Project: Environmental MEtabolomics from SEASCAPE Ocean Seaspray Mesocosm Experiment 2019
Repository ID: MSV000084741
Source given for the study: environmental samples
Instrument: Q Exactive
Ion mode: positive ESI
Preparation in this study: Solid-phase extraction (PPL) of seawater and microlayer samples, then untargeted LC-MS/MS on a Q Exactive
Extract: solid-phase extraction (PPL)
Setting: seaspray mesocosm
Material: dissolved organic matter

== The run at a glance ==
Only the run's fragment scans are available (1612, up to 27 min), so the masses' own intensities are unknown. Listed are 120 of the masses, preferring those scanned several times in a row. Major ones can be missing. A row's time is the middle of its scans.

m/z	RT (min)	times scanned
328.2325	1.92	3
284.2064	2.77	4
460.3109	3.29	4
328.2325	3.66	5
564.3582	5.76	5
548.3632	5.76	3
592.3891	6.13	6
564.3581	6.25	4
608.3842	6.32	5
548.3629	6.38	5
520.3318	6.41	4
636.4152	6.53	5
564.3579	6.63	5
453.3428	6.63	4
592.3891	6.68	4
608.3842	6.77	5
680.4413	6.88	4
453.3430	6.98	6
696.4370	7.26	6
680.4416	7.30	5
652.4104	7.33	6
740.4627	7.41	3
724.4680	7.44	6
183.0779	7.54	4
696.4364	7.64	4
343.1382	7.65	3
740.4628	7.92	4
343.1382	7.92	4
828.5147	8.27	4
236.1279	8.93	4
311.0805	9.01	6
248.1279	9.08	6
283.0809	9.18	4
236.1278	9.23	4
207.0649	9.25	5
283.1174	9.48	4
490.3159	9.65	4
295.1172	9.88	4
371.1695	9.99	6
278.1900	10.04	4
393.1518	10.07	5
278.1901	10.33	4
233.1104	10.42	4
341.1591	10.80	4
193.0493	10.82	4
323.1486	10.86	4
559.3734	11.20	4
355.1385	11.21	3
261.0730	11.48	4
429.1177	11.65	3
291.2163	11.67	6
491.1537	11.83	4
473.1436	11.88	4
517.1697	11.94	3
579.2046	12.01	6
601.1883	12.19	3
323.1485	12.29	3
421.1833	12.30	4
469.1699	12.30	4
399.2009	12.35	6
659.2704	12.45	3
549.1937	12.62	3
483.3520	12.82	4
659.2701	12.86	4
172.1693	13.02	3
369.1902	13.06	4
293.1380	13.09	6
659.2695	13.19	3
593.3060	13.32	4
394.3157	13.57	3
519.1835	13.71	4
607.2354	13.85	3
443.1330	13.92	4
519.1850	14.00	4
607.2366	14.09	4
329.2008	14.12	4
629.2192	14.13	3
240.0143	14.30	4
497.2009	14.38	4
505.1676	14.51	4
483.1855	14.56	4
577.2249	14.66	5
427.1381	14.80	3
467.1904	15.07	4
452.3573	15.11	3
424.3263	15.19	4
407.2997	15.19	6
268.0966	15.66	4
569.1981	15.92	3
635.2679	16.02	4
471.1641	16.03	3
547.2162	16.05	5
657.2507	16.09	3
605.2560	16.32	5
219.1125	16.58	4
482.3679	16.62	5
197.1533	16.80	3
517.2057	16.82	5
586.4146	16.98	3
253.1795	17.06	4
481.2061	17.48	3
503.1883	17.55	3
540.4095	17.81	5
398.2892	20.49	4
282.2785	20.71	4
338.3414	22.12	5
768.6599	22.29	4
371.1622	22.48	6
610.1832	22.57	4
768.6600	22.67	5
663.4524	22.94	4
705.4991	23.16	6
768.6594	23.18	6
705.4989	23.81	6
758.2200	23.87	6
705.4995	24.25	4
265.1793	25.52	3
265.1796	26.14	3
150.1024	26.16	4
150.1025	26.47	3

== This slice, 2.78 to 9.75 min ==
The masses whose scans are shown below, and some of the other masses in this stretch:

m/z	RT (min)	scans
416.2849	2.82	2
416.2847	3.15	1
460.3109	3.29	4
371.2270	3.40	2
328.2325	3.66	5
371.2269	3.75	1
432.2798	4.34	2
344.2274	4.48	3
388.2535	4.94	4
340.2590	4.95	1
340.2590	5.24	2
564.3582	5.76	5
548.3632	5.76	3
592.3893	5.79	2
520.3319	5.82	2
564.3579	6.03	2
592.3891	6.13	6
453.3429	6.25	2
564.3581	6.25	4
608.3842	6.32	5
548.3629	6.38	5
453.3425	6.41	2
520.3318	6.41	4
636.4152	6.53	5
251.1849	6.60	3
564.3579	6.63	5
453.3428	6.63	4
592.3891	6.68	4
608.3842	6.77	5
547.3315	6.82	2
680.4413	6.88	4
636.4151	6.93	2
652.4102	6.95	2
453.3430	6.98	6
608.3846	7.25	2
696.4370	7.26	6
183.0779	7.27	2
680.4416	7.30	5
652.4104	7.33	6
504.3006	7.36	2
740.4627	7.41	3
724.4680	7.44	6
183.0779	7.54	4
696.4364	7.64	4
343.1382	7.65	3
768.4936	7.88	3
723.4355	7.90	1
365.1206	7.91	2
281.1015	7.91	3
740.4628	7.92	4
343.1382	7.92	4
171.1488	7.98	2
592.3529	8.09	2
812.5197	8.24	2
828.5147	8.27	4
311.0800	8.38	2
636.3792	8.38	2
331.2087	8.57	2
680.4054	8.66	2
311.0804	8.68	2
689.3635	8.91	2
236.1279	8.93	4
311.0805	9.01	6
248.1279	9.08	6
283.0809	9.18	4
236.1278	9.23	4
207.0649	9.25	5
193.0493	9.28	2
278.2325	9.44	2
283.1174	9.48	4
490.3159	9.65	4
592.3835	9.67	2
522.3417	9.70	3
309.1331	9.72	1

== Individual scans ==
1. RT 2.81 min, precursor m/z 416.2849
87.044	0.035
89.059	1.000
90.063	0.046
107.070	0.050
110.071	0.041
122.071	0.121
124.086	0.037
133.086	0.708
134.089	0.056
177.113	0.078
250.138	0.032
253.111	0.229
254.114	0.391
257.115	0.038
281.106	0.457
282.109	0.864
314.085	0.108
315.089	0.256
Ion formula probably C18H42NO9+. A better scan would help confirm this. Much of the strong signal is not assigned to this ion.

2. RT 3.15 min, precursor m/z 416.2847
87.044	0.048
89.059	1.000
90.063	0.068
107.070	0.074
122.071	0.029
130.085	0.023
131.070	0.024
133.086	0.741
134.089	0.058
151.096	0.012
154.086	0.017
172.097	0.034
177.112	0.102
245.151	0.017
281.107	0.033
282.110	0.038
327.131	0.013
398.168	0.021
Likely formula C18H38O9 ([M+NH4]+, ion C18H42NO9+). Confidence 0.95.
Structure candidates for C18H38O9 [M+NH4]+, most likely first:
  3,6,9,12,15,18,21,24-octaoxahexacosan-1-ol, CCOCCOCCOCCOCCOCCOCCOCCOCCO, p=0.22
  OCCOCCOCCOCCCCOCCOCCOCCOCCO, p=0.11
  none of these, p=0.67
Peak assignments:
  87.044: C4H7O2+
  89.059: C4H9O2+
  107.070: C4H11O3+
  133.086: C6H13O3+
  177.112: C8H17O4+

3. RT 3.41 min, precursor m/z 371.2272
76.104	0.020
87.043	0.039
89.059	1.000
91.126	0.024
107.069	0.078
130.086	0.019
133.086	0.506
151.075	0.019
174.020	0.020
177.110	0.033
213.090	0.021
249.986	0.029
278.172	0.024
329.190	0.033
Likely Octaethylene glycol, OCCOCCOCCOCCOCCOCCOCCOCCO (C16H34O9, [M+H]+). Confidence 0.77.
Structure candidates for C16H34O9 [M+H]+, most likely first:
  Octaethylene glycol, OCCOCCOCCOCCOCCOCCOCCOCCO, p=0.77
  none of these, p=0.23
Peak assignments:
  89.059: C4H9O2+ (*CCOCCO)
  107.069: C4H11O3+ (*OCCOCCO)
  133.086: C6H13O3+ (*CCOCCOCCO)

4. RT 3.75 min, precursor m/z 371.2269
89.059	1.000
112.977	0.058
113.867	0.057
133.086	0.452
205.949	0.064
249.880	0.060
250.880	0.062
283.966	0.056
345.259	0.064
Ion formula C16H35O9+; adduct and structure open. Confidence 0.91.
Peak assignments:
  89.059: C4H9O2+
  133.086: C6H13O3+

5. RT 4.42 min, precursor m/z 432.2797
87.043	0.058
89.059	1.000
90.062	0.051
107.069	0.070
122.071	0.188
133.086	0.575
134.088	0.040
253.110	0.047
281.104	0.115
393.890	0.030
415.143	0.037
Likely Nonaethylene glycol, OCCOCCOCCOCCOCCOCCOCCOCCOCCO (C18H38O10, [M+NH4]+). Confidence 0.83.
Structure candidates for C18H38O10 [M+NH4]+, most likely first:
  Nonaethylene glycol, OCCOCCOCCOCCOCCOCCOCCOCCOCCO, p=0.83
  none of these, p=0.17
Peak assignments:
  87.043: C4H7O2+
  89.059: C4H9O2+ (*CCOCCO)
  107.069: C4H11O3+ (*OCCOCCO)
  133.086: C6H13O3+ (*CCOCCOCCO)

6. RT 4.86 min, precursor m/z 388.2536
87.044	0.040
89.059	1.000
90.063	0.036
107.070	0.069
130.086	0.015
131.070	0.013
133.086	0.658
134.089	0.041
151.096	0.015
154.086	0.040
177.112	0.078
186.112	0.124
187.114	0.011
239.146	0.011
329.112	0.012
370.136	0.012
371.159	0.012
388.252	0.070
Likely Octaethylene glycol, OCCOCCOCCOCCOCCOCCOCCOCCO (C16H34O9, [M+NH4]+). Confidence 0.90. Class: Organooxygen compounds.
Structure candidates for C16H34O9 [M+NH4]+, most likely first:
  Octaethylene glycol, OCCOCCOCCOCCOCCOCCOCCOCCO, p=0.90
  none of these, p=0.10
Peak assignments:
  87.044: C4H7O2+
  89.059: C4H9O2+ (*CCOCCO)
  107.070: C4H11O3+ (*OCCOCCO)
  133.086: C6H13O3+ (*CCOCCOCCO)
  154.086: C8H12NO2+
  177.112: C8H17O4+ (*CCOCCOCCOCCO)
  186.112: C9H16NO3+
  388.252: C16H38NO9+ precursor

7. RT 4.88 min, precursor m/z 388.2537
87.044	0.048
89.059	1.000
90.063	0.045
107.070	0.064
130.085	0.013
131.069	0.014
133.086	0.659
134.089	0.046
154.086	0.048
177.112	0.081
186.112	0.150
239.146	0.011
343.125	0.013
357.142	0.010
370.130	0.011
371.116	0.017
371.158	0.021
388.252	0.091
Likely Octaethylene glycol, OCCOCCOCCOCCOCCOCCOCCOCCO (C16H34O9, [M+NH4]+). Confidence 0.90. Class: Organooxygen compounds.
Structure candidates for C16H34O9 [M+NH4]+, most likely first:
  Octaethylene glycol, OCCOCCOCCOCCOCCOCCOCCOCCO, p=0.90
  none of these, p=0.10
Peak assignments:
  87.044: C4H7O2+
  89.059: C4H9O2+ (*CCOCCO)
  107.070: C4H11O3+ (*OCCOCCO)
  133.086: C6H13O3+ (*CCOCCOCCO)
  154.086: C8H12NO2+
  177.112: C8H17O4+ (*CCOCCOCCOCCO)
  186.112: C9H16NO3+
  388.252: C16H38NO9+ precursor

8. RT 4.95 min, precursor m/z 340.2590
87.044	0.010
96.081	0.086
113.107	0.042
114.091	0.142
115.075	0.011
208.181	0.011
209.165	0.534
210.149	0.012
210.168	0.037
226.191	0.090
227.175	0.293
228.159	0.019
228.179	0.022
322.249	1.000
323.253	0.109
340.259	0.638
Likely O=C1CCCCCNC(=O)CCCCCNC(=O)CCCCCN1 (C18H33N3O3, [M+H]+). Confidence 0.75.
Structure candidates for C18H33N3O3 [M+H]+, most likely first:
  O=C1CCCCCNC(=O)CCCCCNC(=O)CCCCCN1, p=0.75
  none of these, p=0.25
Peak assignments:
  96.081: C6H10N+
  113.107: C6H13N2+
  114.091: C6H12NO+
  209.165: C12H21N2O+
  226.191: C12H24N3O+
  227.175: C12H23N2O2+
  322.249: C18H32N3O2+ (loss of H2O)
  340.259: C18H34N3O3+ precursor

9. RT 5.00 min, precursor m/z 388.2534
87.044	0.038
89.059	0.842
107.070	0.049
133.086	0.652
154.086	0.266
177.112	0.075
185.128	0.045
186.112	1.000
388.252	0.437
Ion formula probably C16H38NO9+. Confidence 0.76.
Peak assignments:
  89.059: C4H9O2+
  107.070: C4H11O3+
  133.086: C6H13O3+
  154.086: C8H12NO2+
  177.112: C8H17O4+
  186.112: C9H16NO3+
  388.252: C16H38NO9+ precursor

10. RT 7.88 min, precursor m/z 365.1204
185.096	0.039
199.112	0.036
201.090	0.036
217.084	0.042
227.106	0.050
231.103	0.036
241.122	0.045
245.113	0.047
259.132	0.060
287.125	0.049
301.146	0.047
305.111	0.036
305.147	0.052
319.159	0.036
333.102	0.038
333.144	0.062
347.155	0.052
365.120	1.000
Ion formula C16H22NaO8+; adduct and structure open. This ion alone may not settle the call.

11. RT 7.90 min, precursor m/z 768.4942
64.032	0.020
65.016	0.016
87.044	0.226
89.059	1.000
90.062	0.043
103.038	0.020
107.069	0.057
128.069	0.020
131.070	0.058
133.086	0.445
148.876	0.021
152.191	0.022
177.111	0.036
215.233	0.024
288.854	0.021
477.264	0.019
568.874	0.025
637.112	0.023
Likely formula C34H70O17 ([M+NH4]+, ion C34H74NO17+). Confidence 0.82. Class: Organooxygen compounds.
Structure candidates for C34H70O17 [M+NH4]+, most likely first:
  CCOCCOCCOCCOCCOCCOCCOCCOCCOCCOCCOCCOCCOCCOCCOCCOCCO (in silico), p=0.14
  none of these, p=0.86
Peak assignments:
  87.044: C4H7O2+
  89.059: C4H9O2+
  107.069: C4H11O3+
  131.070: C6H11O3+
  133.086: C6H13O3+

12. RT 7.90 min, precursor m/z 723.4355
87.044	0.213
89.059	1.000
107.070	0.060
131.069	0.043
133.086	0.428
[M+H]+ of C32H66O17: HO-PEG16-OH, OCCOCCOCCOCCOCCOCCOCCOCCOCCOCCOCCOCCOCCOCCOCCOCCO. Confidence 0.95.
Structure candidates for C32H66O17 [M+H]+, most likely first:
  HO-PEG16-OH, OCCOCCOCCOCCOCCOCCOCCOCCOCCOCCOCCOCCOCCOCCOCCOCCO, p=0.95
  none of these, p=0.05
Peak assignments:
  87.044: C4H7O2+
  89.059: C4H9O2+ (*CCOCCO)
  107.070: C4H11O3+ (*OCCOCCO)
  131.069: C6H11O3+
  133.086: C6H13O3+ (*CCOCCOCCO)

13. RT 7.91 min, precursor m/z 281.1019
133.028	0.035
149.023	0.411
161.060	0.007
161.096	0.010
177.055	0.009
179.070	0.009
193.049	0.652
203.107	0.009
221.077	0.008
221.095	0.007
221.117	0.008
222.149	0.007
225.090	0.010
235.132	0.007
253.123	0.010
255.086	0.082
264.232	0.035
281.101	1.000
Ion formula probably C14H17O6+. Confidence 0.64.
Structure candidates for C14H16O6 [M+H]+, most likely first:
  O=C1OCCOCCOCCOC(=O)c2cccc1c2, p=0.26
  O=C1OCCOCCOCCOC(=O)c2ccccc21 (in silico), p=0.03
  none of these, p=0.71
Peak assignments:
  133.028: C8H5O2+
  149.023: C8H5O3+
  193.049: C10H9O4+ (loss of C4H8O2)
  255.086: C12H15O6+ (loss of C2H2)
  281.101: C14H17O6+ precursor

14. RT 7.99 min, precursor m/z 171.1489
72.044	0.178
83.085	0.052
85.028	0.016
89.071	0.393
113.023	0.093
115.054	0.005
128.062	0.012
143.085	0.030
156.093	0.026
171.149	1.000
Likely formula C9H18N2O ([M+H]+, ion C9H19N2O+). Confidence 0.87.
Structure candidates for C9H18N2O [M+H]+, most likely first:
  3-Cyclohexyl-1,1-dimethylurea, CN(C)C(=O)NC1CCCCC1, p=0.27
  none of these, p=0.73
Peak assignments:
  72.044: C3H6NO+ (loss of C6H13N)
  83.085: C6H11+ (loss of C3H8N2O)
  89.071: C3H9N2O+ (loss of C6H10)
  171.149: C9H19N2O+ precursor

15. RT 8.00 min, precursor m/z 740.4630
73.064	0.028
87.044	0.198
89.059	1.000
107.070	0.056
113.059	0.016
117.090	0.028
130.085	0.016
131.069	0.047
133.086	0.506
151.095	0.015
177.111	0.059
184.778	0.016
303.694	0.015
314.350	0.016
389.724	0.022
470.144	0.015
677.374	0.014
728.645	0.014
Appears at about the same time as scan 12, and together they fit one molecule, C32H66O17, as [M+H]+ there and [M+NH4]+ here. Likely HO-PEG16-OH, OCCOCCOCCOCCOCCOCCOCCOCCOCCOCCOCCOCCOCCOCCOCCOCCO (C32H66O17, [M+NH4]+). Confidence 0.83.
Structure candidates for C32H66O17 [M+NH4]+, most likely first:
  HO-PEG16-OH, OCCOCCOCCOCCOCCOCCOCCOCCOCCOCCOCCOCCOCCOCCOCCOCCO, p=0.83
  none of these, p=0.17
Peak assignments:
  87.044: C4H7O2+
  89.059: C4H9O2+ (*CCOCCO)
  107.070: C4H11O3+ (*OCCOCCO)
  131.069: C6H11O3+
  133.086: C6H13O3+ (*CCOCCOCCO)
  177.111: C8H17O4+ (*CCOCCOCCOCCO)

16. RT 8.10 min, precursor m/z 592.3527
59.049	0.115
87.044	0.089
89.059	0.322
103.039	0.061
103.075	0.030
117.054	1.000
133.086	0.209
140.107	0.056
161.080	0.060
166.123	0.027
Likely COC(=O)COCCOCCOCCOCCOCCOCCOCCOCCOCCOCCOCCO (C25H50O14, [M+NH4]+). Confidence 0.72. Class: Carboxylic acids and derivatives.
Structure candidates for C25H50O14 [M+NH4]+, most likely first:
  COC(=O)COCCOCCOCCOCCOCCOCCOCCOCCOCCOCCOCCO, p=0.72
  none of these, p=0.28
Peak assignments:
  59.049: C3H7O+
  87.044: C4H7O2+
  89.059: C4H9O2+ (*CCOCCO)
  103.039: C4H7O3+
  117.054: C5H9O3+
  133.086: C6H13O3+ (*CCOCCOCCO)
  161.080: C7H13O4+

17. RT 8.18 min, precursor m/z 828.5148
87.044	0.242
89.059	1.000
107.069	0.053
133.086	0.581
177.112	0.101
Tentatively OCCOCCOCCOCCOCCOCCOCCOCCOCCOCCOCCOCCOCCOCCOCCOCCOCCOCCO (C36H74O19, [M+NH4]+). Confidence 0.70. Class: Organooxygen compounds.
Structure candidates for C36H74O19 [M+NH4]+, most likely first:
  OCCOCCOCCOCCOCCOCCOCCOCCOCCOCCOCCOCCOCCOCCOCCOCCOCCOCCO, p=0.70
  none of these, p=0.30
Peak assignments:
  87.044: C4H7O2+
  89.059: C4H9O2+
  107.069: C4H11O3+
  133.086: C6H13O3+
  177.112: C8H17O4+

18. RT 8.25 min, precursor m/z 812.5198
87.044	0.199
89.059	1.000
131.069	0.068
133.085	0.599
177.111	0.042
Likely formula C36H74O18 ([M+NH4]+, ion C36H78NO18+). A better scan would help confirm this. Confidence 0.85.
Structure candidates for C36H74O18 [M+NH4]+, most likely first:
  CCC(COCCOCCOCCOCCOCCO)(COCCOCCOCCOCCOCCO)COCCOCCOCCOCCOCCO, p=0.29
  CCC(COCCOCCOCCOCCO)(COCCOCCOCCOCCO)COCCOCCOCCOCCOCCOCCOCCO (in silico), p=0.04
  CCC(CO)(COCCOCCOCCOCCOCCOCCOCCO)COCCOCCOCCOCCOCCOCCOCCOCCO (in silico), p=0.03
  none of these, p=0.64
Peak assignments:
  87.044: C4H7O2+
  89.059: C4H9O2+
  131.069: C6H11O3+
  133.085: C6H13O3+
  177.111: C8H17O4+

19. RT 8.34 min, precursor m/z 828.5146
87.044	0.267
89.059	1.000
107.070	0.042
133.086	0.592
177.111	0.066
Tentatively OCCOCCOCCOCCOCCOCCOCCOCCOCCOCCOCCOCCOCCOCCOCCOCCOCCOCCO (C36H74O19, [M+NH4]+). Confidence 0.70.
Structure candidates for C36H74O19 [M+NH4]+, most likely first:
  OCCOCCOCCOCCOCCOCCOCCOCCOCCOCCOCCOCCOCCOCCOCCOCCOCCOCCO, p=0.70
  none of these, p=0.30
Peak assignments:
  87.044: C4H7O2+
  89.059: C4H9O2+
  107.070: C4H11O3+
  133.086: C6H13O3+
  177.111: C8H17O4+

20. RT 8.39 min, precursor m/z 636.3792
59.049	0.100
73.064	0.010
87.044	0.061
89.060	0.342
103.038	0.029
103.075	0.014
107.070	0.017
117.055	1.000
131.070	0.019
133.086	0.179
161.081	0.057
Likely COC(=O)COCCOCCOCCOCCOCCOCCOCCOCCOCCOCCOCCOCCO (C27H54O15, [M+NH4]+). Confidence 0.74.
Structure candidates for C27H54O15 [M+NH4]+, most likely first:
  COC(=O)COCCOCCOCCOCCOCCOCCOCCOCCOCCOCCOCCOCCO, p=0.74
  O=C(O)CCOCCOCCOCCOCCOCCOCCOCCOCCOCCOCCOCCOCCO, p=0.06
  none of these, p=0.20
Peak assignments:
  59.049: C3H7O+
  87.044: C4H7O2+
  89.060: C4H9O2+ (*CCOCCO)
  117.055: C5H9O3+
  133.086: C6H13O3+ (*CCOCCOCCO)
  161.081: C7H13O4+

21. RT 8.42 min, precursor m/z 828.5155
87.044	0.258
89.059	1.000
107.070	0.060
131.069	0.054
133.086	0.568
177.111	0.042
Likely OCCOCCOCCOCCOCCOCCOCCOCCOCCOCCOCCOCCOCCOCCOCCOCCOCCOCCO (C36H74O19, [M+NH4]+). Confidence 0.70.
Structure candidates for C36H74O19 [M+NH4]+, most likely first:
  OCCOCCOCCOCCOCCOCCOCCOCCOCCOCCOCCOCCOCCOCCOCCOCCOCCOCCO, p=0.70
  none of these, p=0.30
Peak assignments:
  87.044: C4H7O2+
  89.059: C4H9O2+ (*CCOCCO)
  107.070: C4H11O3+ (*OCCOCCO)
  133.086: C6H13O3+ (*CCOCCOCCO)
  177.111: C8H17O4+ (*CCOCCOCCOCCO)

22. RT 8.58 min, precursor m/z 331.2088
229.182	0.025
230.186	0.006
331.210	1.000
Ion formula C15H32NaO6+; adduct and structure open. This ion alone may not settle the call.

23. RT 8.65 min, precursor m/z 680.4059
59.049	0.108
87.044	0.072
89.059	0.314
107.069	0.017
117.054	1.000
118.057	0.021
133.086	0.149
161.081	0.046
Tentatively COC(=O)COCCOCCOCCOCCOCCOCCOCCOCCOCCOCCOCCOCCOCCO (C29H58O16, [M+NH4]+). Confidence 0.68. Class: Carboxylic acids and derivatives.
Structure candidates for C29H58O16 [M+NH4]+, most likely first:
  COC(=O)COCCOCCOCCOCCOCCOCCOCCOCCOCCOCCOCCOCCOCCO, p=0.68
  O=C(O)CCOCCOCCOCCOCCOCCOCCOCCOCCOCCOCCOCCOCCOCCO, p=0.03
  none of these, p=0.29
Peak assignments:
  59.049: C3H7O+
  87.044: C4H7O2+
  89.059: C4H9O2+
  117.054: C5H9O3+
  133.086: C6H13O3+
  161.081: C7H13O4+

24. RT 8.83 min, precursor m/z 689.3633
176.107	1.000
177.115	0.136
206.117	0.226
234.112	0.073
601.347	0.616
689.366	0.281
Formula candidates: C36H53N2O11+ 0.24.

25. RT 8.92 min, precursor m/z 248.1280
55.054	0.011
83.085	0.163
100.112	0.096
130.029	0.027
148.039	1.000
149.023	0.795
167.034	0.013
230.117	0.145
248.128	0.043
Likely 2-(cyclohexylcarbamoyl)benzoic acid, O=C(O)c1ccccc1C(=O)NC1CCCCC1 (C14H17NO3, [M+H]+). Confidence 0.76.
Structure candidates for C14H17NO3 [M+H]+, most likely first:
  2-(cyclohexylcarbamoyl)benzoic acid, O=C(O)c1ccccc1C(=O)NC1CCCCC1, p=0.76
  none of these, p=0.24
Peak assignments:
  83.085: C6H11+ (*C1CCCCC1)
  100.112: C6H14N+ (*NC1CCCCC1)
  148.039: C8H6NO2+
  149.023: C8H5O3+ (*C(=O)c1ccccc1C(=O)O)
  230.117: C14H16NO2+ (loss of H2O)
  248.128: C14H18NO3+ precursor

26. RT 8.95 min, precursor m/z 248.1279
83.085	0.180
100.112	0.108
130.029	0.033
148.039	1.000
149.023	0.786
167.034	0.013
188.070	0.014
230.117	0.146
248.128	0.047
Likely 2-(cyclohexylcarbamoyl)benzoic acid, O=C(O)c1ccccc1C(=O)NC1CCCCC1 (C14H17NO3, [M+H]+). Confidence 0.76.
Structure candidates for C14H17NO3 [M+H]+, most likely first:
  2-(cyclohexylcarbamoyl)benzoic acid, O=C(O)c1ccccc1C(=O)NC1CCCCC1, p=0.76
  none of these, p=0.24
Peak assignments:
  83.085: C6H11+ (*C1CCCCC1)
  100.112: C6H14N+ (*NC1CCCCC1)
  148.039: C8H6NO2+
  149.023: C8H5O3+ (*C(=O)c1ccccc1C(=O)O)
  230.117: C14H16NO2+ (loss of H2O)
  248.128: C14H18NO3+ precursor

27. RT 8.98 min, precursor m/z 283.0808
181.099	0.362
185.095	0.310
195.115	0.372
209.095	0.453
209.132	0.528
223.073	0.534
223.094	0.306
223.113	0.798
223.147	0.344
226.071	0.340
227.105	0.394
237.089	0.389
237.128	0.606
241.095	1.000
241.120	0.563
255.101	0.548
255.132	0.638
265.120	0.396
Ion formula C13H15O7+; adduct and structure open. A better scan would help confirm this.

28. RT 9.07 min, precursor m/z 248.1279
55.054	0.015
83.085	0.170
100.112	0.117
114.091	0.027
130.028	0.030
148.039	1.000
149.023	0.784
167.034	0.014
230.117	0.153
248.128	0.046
Likely 2-(cyclohexylcarbamoyl)benzoic acid, O=C(O)c1ccccc1C(=O)NC1CCCCC1 (C14H17NO3, [M+H]+). Confidence 0.76.
Structure candidates for C14H17NO3 [M+H]+, most likely first:
  2-(cyclohexylcarbamoyl)benzoic acid, O=C(O)c1ccccc1C(=O)NC1CCCCC1, p=0.76
  none of these, p=0.24
Peak assignments:
  83.085: C6H11+ (*C1CCCCC1)
  100.112: C6H14N+ (*NC1CCCCC1)
  148.039: C8H6NO2+
  149.023: C8H5O3+ (*C(=O)c1ccccc1C(=O)O)
  230.117: C14H16NO2+ (loss of H2O)
  248.128: C14H18NO3+ precursor

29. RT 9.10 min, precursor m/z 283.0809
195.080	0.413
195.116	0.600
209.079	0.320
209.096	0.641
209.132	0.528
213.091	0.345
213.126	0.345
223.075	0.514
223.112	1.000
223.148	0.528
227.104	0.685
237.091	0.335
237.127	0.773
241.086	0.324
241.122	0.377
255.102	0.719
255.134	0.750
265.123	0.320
Ion formula C13H15O7+; adduct and structure open. A better scan would help confirm this.

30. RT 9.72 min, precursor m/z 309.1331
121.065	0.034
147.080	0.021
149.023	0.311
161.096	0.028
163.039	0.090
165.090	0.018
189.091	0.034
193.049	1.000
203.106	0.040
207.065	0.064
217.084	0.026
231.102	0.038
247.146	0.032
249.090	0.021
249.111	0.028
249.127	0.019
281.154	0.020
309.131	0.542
Ion formula C16H21O6+; adduct and structure open. Confidence 0.98.
Peak assignments:
  149.023: C8H5O3+
  163.039: C9H7O3+
  193.049: C10H9O4+
  203.106: C13H15O2+
  207.065: C11H11O4+
  309.131: C16H21O6+ precursor

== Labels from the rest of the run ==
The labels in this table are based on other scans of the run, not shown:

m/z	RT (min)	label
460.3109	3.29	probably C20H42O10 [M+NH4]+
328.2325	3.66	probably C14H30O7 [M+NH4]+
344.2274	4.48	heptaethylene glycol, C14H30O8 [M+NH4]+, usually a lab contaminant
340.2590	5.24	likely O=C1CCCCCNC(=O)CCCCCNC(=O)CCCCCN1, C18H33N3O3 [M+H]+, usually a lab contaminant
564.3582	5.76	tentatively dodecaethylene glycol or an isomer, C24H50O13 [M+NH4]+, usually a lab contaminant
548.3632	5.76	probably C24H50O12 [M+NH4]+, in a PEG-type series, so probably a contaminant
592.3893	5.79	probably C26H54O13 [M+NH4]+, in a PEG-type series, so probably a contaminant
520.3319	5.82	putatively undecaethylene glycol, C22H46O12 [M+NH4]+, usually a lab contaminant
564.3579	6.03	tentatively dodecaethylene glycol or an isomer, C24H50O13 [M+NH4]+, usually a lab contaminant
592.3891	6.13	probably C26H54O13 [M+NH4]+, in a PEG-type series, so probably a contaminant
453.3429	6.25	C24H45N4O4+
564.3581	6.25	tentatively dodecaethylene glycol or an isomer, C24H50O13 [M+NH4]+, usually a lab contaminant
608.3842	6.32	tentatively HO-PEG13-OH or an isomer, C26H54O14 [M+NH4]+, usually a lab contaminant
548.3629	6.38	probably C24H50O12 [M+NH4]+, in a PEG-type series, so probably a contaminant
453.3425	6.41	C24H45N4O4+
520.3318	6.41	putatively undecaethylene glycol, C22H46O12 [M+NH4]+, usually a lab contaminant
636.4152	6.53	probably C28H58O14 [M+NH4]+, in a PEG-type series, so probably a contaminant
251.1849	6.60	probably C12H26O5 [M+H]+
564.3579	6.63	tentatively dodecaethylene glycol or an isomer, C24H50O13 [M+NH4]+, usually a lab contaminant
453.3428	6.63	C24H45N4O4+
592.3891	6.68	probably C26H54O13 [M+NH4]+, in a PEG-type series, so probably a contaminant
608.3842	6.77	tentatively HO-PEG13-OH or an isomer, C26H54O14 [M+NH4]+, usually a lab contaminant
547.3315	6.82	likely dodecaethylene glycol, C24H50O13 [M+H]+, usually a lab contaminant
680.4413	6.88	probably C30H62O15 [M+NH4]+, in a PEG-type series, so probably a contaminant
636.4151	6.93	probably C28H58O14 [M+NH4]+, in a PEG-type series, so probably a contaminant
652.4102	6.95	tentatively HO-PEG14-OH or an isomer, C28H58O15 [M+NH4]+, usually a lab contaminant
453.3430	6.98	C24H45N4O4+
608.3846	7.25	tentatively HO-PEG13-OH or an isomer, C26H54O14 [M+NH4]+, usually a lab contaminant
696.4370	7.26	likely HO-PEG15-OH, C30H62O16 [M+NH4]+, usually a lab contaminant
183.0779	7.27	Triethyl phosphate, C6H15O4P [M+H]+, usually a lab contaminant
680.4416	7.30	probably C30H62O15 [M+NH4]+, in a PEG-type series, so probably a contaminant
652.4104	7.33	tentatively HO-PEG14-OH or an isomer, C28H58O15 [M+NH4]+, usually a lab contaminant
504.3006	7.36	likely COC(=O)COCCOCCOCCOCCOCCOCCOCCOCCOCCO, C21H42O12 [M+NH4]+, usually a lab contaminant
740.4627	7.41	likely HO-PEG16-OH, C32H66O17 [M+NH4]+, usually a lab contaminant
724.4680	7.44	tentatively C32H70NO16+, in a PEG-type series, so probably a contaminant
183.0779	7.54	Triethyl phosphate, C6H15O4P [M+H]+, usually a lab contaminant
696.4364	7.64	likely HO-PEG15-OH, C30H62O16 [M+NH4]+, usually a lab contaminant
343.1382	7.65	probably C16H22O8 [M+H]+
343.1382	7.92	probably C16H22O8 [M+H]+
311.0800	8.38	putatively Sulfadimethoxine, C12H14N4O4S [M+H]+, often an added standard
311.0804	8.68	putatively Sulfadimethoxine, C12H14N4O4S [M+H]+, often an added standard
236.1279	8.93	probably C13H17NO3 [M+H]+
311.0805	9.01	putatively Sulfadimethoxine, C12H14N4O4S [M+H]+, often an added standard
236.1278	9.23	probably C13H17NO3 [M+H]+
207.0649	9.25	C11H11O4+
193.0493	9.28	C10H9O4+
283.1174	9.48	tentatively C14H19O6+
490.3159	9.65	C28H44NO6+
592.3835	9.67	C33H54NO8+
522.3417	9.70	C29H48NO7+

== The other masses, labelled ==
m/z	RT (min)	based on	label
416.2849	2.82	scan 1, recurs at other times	tentatively C18H42NO9+ (the spectrum may be mixed) (perhaps background, or a peak's tail)
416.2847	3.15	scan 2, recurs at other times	probably C18H38O9 [M+NH4]+ (perhaps background, or a peak's tail)
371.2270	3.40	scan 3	likely Octaethylene glycol, C16H34O9 [M+H]+, usually a lab contaminant
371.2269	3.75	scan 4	C16H35O9+
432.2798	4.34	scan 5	likely Nonaethylene glycol, C18H38O10 [M+NH4]+, usually a lab contaminant
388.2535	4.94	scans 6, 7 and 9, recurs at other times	likely Octaethylene glycol, C16H34O9 [M+NH4]+, usually a lab contaminant (perhaps background, or a peak's tail)
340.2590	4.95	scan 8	likely O=C1CCCCCNC(=O)CCCCCNC(=O)CCCCCN1, C18H33N3O3 [M+H]+, usually a lab contaminant
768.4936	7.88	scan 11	probably C34H70O17 [M+NH4]+, in a PEG-type series, so probably a contaminant
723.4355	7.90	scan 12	HO-PEG16-OH, C32H66O17 [M+H]+, usually a lab contaminant
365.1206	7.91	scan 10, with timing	probably [M+Na]+ of the molecule that gives 343.1382 (C16H22O8)
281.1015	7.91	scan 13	tentatively C14H17O6+
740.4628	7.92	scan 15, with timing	probably [M+NH4]+ of the molecule that gives 723.4355 (HO-PEG16-OH), usually a lab contaminant
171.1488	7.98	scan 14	probably C9H18N2O [M+H]+
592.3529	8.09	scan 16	likely COC(=O)COCCOCCOCCOCCOCCOCCOCCOCCOCCOCCOCCO, C25H50O14 [M+NH4]+, usually a lab contaminant
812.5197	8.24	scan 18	probably C36H74O18 [M+NH4]+, in a PEG-type series, so probably a contaminant
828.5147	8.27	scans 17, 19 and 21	likely OCCOCCOCCOCCOCCOCCOCCOCCOCCOCCOCCOCCOCCOCCOCCOCCOCCOCCO, C36H74O19 [M+NH4]+, usually a lab contaminant
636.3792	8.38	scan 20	likely COC(=O)COCCOCCOCCOCCOCCOCCOCCOCCOCCOCCOCCOCCO, C27H54O15 [M+NH4]+, usually a lab contaminant
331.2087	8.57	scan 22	probably C15H32NaO6+
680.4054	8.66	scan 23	tentatively COC(=O)COCCOCCOCCOCCOCCOCCOCCOCCOCCOCCOCCOCCOCCO, C29H58O16 [M+NH4]+, usually a lab contaminant
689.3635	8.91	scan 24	not assigned
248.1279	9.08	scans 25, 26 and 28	likely 2-(cyclohexylcarbamoyl)benzoic acid, C14H17NO3 [M+H]+
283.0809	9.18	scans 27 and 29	probably C13H15O7+
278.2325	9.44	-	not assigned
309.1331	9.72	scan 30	C16H21O6+

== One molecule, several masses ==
- At 7.90 min, 2 masses probably come from one molecule, HO-PEG16-OH (C32H66O17), usually a lab contaminant: 723.4355 [M+H]+ and 740.4628 [M+NH4]+.
- At 7.92 min, 2 masses probably come from one molecule, C16H22O8: 343.1382 [M+H]+ and 365.1206 [M+Na]+.